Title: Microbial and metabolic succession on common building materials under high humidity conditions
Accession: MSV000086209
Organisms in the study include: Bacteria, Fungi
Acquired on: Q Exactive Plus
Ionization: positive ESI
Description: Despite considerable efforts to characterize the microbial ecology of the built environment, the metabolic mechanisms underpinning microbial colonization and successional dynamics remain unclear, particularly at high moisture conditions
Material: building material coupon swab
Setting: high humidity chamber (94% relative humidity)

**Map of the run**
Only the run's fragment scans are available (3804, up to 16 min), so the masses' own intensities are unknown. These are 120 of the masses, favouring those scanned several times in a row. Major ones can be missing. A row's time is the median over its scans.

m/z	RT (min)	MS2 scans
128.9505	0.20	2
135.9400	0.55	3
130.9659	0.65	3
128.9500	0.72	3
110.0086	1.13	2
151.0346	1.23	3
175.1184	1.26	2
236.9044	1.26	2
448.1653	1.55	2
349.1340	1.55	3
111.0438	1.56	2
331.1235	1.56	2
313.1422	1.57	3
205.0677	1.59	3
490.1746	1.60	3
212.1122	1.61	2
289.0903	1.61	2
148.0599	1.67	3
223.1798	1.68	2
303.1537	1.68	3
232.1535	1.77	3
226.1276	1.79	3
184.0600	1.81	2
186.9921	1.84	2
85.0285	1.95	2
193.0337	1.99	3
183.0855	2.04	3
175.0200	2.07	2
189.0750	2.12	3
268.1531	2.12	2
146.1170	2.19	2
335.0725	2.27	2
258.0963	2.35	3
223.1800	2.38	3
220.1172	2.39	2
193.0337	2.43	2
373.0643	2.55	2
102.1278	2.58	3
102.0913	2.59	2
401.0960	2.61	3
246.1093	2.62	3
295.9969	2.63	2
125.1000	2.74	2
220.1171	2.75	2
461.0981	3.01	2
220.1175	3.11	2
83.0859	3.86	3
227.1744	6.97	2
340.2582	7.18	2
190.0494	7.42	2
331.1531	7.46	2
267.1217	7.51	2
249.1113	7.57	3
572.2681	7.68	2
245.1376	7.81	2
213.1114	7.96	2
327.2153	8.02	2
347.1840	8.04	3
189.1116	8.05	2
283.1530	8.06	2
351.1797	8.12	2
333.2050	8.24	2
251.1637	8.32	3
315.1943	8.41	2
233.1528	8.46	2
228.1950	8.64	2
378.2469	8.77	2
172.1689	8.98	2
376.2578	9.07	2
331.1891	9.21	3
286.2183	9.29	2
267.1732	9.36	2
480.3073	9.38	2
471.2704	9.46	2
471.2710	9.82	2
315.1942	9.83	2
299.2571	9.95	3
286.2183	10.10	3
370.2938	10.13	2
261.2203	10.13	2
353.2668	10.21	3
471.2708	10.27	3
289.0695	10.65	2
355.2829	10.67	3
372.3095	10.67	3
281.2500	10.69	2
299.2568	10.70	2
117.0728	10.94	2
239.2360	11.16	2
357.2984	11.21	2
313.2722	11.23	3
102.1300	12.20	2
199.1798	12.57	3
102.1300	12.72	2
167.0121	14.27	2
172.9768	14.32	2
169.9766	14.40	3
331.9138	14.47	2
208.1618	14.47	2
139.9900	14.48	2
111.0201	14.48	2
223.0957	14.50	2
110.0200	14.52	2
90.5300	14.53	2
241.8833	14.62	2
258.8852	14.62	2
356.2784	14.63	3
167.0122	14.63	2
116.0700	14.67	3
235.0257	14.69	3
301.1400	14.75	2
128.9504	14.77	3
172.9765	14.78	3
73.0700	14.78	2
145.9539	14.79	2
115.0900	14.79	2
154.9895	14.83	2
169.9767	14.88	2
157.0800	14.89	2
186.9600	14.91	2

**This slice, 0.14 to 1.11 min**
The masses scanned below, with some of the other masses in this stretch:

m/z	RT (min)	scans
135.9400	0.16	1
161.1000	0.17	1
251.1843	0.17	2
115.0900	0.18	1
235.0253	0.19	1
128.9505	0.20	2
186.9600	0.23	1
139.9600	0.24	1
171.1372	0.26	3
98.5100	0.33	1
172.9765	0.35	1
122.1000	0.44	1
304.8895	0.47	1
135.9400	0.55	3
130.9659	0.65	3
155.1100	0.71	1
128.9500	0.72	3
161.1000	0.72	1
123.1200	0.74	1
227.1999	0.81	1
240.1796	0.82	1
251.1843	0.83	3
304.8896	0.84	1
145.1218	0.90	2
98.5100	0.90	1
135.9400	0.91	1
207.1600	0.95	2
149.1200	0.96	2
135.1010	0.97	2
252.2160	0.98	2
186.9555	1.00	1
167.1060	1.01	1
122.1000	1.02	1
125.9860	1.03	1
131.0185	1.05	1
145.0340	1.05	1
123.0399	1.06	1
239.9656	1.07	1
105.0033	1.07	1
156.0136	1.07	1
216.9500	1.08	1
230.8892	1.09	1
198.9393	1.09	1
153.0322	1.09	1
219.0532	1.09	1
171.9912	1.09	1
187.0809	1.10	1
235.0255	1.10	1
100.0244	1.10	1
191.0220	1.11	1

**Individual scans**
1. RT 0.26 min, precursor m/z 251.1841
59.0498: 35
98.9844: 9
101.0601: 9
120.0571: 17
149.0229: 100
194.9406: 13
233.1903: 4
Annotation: Tentative composition C12H27O5+. This spectrum alone may not be enough to confirm it. Some main peaks are unassigned, so the spectrum may be mixed.

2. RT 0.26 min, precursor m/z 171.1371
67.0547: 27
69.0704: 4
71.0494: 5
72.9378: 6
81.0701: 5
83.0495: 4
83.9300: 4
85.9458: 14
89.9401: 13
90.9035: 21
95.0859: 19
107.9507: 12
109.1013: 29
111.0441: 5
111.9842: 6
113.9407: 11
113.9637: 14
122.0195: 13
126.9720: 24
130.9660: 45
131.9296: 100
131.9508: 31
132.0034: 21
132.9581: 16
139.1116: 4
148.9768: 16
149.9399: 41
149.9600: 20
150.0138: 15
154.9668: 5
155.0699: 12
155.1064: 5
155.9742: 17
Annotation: Ion C10H19O2+, likely [M+H]+ of C10H18O2; structure open. Some main peaks are unassigned, so the spectrum may be mixed.

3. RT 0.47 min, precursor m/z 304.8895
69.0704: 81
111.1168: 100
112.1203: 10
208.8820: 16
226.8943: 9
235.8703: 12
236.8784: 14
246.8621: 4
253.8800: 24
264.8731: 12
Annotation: Likely inorganic or metal-containing ion. Confidence 0.80.

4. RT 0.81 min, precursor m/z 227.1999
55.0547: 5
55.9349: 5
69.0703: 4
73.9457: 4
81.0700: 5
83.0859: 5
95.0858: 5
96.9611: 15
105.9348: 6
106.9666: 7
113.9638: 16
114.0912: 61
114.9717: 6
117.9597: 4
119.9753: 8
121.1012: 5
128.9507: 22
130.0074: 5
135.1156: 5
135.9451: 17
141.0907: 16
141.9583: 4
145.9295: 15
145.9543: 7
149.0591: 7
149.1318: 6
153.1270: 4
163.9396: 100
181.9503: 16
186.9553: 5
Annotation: Tentative composition C14H27O2+. Some main peaks are unassigned, so the spectrum may be mixed.

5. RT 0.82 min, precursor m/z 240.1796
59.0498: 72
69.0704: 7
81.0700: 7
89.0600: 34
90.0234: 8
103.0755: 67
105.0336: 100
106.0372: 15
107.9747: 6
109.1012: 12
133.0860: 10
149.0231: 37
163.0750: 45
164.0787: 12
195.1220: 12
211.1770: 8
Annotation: The ion is C10H26NO5+.

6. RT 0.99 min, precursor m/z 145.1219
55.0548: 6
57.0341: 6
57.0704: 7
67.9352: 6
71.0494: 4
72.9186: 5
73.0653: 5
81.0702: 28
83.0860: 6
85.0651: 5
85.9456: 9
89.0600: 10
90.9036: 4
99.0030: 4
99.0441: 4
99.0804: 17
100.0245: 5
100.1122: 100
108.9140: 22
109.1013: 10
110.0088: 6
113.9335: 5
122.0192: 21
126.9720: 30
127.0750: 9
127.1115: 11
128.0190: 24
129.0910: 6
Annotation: Ion C8H17O2+, likely [M+H]+ of C8H16O2; structure open. Some main peaks are unassigned, so the spectrum may be mixed.

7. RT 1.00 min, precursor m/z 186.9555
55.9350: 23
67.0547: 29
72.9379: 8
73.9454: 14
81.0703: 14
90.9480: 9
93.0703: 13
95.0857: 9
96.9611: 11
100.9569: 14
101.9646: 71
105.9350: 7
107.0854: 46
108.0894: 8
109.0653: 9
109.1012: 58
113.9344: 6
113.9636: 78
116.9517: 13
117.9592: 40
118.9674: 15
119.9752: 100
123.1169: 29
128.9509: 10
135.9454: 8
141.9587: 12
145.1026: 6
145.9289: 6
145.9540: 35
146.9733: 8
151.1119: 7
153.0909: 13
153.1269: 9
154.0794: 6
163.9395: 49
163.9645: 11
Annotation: Likely inorganic or metal-containing ion. Confidence 0.80.

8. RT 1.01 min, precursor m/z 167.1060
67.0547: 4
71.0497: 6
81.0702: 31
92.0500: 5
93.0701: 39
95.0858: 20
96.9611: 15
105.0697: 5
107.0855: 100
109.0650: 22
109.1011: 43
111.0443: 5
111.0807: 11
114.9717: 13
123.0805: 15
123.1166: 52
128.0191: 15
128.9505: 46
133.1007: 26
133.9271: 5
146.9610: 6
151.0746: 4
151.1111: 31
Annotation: Ion C10H15O2+, likely [M+H]+ of C10H14O2; structure open. Confidence 0.75.
Candidates for C10H14O2 [M+H]+, with the chance of each: Nepetalactone, CC1=COC(=O)C2C(C)CCC12 7% | Wine lactone, CC1=CC2OC(=O)C(C)C2CC1 4% | not listed 89%
Assigned peaks: 67.0547 = C5H7+ | 71.0497 = C4H7O+ (C6H8O lost) | 81.0702 = C6H9+ (C4H6O2 lost) | 93.0701 = C7H9+ (C3H6O2 lost) | 95.0858 = C7H11+ (C3H4O2 lost) | 105.0697 = C8H9+ (C2H6O2 lost) | 107.0855 = C8H11+ (C2H4O2 lost) | 109.0650 = C7H9O+ (C3H6O lost) | 109.1011 = C8H13+ (C2H2O2 lost) | 111.0443 = C6H7O2+ (C4H8 lost) | 111.0807 = C7H11O+ (C3H4O lost) | 123.0805 = C8H11O+ (C2H4O lost) | 123.1166 = C9H15+ (CO2 lost) | 151.0746 = C9H11O2+ (CH4 lost)

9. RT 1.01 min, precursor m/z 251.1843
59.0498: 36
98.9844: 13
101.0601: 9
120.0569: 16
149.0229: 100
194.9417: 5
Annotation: Tentative composition C12H27O5+. This spectrum alone may not be enough to confirm it. Some main peaks are unassigned, so the spectrum may be mixed.

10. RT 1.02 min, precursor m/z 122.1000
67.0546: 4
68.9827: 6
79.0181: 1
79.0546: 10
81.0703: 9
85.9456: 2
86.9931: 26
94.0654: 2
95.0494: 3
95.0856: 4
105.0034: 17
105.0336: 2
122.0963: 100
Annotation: No confident formula. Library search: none.

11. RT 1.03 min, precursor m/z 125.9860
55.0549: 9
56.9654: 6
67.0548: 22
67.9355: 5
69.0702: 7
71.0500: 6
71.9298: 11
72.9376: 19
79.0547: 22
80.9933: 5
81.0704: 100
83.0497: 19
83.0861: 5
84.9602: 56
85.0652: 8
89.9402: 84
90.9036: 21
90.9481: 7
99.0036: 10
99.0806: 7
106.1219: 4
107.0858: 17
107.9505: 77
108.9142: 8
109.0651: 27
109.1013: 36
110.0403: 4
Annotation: Likely inorganic or metal-containing ion. This scan alone may not settle the call. Confidence 0.78.

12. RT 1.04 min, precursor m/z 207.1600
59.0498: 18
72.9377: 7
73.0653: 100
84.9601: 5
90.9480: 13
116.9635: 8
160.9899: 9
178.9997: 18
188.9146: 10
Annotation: Low-mass fragments fit 73.0653 C4H9O+, 59.0498 C3H7O+. No confident formula. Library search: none.

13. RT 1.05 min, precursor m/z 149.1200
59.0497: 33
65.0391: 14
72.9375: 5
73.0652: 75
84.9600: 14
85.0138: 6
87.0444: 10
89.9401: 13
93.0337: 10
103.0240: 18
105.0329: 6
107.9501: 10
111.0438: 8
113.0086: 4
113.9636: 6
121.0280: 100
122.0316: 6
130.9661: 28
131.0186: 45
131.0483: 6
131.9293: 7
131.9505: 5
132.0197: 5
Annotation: No confident formula. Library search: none.

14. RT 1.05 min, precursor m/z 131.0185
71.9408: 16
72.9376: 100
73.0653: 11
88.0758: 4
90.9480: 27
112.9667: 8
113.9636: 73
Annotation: Likely inorganic or metal-containing ion. Confidence 0.80.

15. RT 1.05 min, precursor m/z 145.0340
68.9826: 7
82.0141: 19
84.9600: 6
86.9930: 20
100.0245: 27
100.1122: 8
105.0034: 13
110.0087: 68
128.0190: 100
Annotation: Likely magnesium adduct ion: MgC4H9O4+. Confidence 0.59.

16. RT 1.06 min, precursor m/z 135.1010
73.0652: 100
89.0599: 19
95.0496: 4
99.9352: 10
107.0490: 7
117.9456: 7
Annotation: Likely 2-(2-Ethoxyethoxy)ethanol, CCOCCOCCO (C6H14O3, [M+H]+). Confidence 0.74. Class: Organooxygen compounds. This scan alone may not settle the call.
Candidates for C6H14O3 [M+H]+, with the chance of each: 2-(2-Ethoxyethoxy)ethanol, CCOCCOCCO 74% | not listed 26%
Assigned peaks: 73.0652 = C4H9O+ from *CCOCC | 89.0599 = C4H9O2+ (C2H6O lost)

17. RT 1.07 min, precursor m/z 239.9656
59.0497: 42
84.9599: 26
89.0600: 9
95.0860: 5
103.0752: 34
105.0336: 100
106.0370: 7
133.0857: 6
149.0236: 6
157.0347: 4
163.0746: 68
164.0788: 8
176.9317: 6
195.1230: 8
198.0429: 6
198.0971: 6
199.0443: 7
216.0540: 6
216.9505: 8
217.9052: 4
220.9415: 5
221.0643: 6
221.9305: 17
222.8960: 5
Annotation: Likely inorganic or metal-containing ion. This scan alone may not settle the call. Confidence 0.78.

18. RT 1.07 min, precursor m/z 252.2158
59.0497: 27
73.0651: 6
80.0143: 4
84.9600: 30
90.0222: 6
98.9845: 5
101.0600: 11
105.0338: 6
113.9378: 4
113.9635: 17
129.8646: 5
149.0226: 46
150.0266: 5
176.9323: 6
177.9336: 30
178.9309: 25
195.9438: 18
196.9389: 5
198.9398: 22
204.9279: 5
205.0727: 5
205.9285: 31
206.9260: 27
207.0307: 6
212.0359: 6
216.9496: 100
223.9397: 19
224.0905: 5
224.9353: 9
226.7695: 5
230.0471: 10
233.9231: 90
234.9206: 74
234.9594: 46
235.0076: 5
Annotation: Tentative composition C12H30NO4+. This spectrum alone may not be enough to confirm it. Some main peaks are unassigned, so the spectrum may be mixed.

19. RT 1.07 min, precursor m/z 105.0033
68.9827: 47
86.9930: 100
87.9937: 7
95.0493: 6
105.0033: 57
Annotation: Mass differences fit H2O to 86.9930, 2 H2O to 68.9827. No confident formula. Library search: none.

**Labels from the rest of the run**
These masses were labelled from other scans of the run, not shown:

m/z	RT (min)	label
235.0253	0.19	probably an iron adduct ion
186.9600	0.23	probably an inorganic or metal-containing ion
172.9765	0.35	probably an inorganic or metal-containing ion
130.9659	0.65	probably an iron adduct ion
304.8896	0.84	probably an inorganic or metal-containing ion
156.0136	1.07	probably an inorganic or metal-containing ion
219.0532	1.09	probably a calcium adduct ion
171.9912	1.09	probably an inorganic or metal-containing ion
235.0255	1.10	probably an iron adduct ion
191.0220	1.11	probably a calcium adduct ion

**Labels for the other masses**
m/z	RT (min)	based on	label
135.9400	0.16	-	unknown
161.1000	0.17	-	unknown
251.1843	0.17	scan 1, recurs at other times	tentatively C12H27O5+ (the spectrum may be mixed) (perhaps background, or a peak's tail)
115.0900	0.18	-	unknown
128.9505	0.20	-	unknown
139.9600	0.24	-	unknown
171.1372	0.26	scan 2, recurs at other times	probably C10H18O2 [M+H]+ (the spectrum may be mixed) (perhaps background, or a peak's tail)
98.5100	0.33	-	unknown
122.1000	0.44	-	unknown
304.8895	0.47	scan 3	probably an inorganic or metal-containing ion
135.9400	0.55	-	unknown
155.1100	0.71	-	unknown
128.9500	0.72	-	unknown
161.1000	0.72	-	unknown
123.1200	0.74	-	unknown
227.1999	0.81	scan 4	tentatively C14H27O2+ (the spectrum may be mixed)
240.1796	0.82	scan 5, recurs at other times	probably C10H26NO5+ (perhaps background, or a peak's tail)
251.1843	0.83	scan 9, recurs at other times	tentatively C12H27O5+ (the spectrum may be mixed) (perhaps background, or a peak's tail)
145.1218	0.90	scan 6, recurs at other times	probably C8H16O2 [M+H]+ (the spectrum may be mixed) (perhaps background, or a peak's tail)
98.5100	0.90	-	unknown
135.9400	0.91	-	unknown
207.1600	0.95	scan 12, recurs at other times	unknown (perhaps background, or a peak's tail)
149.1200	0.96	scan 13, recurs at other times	unknown (perhaps background, or a peak's tail)
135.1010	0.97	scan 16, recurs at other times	likely 2-(2-Ethoxyethoxy)ethanol, C6H14O3 [M+H]+, usually a lab contaminant (perhaps background, or a peak's tail)
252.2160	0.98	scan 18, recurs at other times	tentatively C12H30NO4+ (the spectrum may be mixed) (perhaps background, or a peak's tail)
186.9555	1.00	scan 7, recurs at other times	probably an inorganic or metal-containing ion (perhaps background, or a peak's tail)
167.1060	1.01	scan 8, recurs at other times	probably C10H14O2 [M+H]+ (perhaps background, or a peak's tail)
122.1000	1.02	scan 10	unknown
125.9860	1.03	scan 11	probably an inorganic or metal-containing ion
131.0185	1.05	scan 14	probably an inorganic or metal-containing ion
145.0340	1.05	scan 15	probably a magnesium adduct ion
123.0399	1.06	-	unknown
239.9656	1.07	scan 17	probably an inorganic or metal-containing ion
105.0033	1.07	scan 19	unknown
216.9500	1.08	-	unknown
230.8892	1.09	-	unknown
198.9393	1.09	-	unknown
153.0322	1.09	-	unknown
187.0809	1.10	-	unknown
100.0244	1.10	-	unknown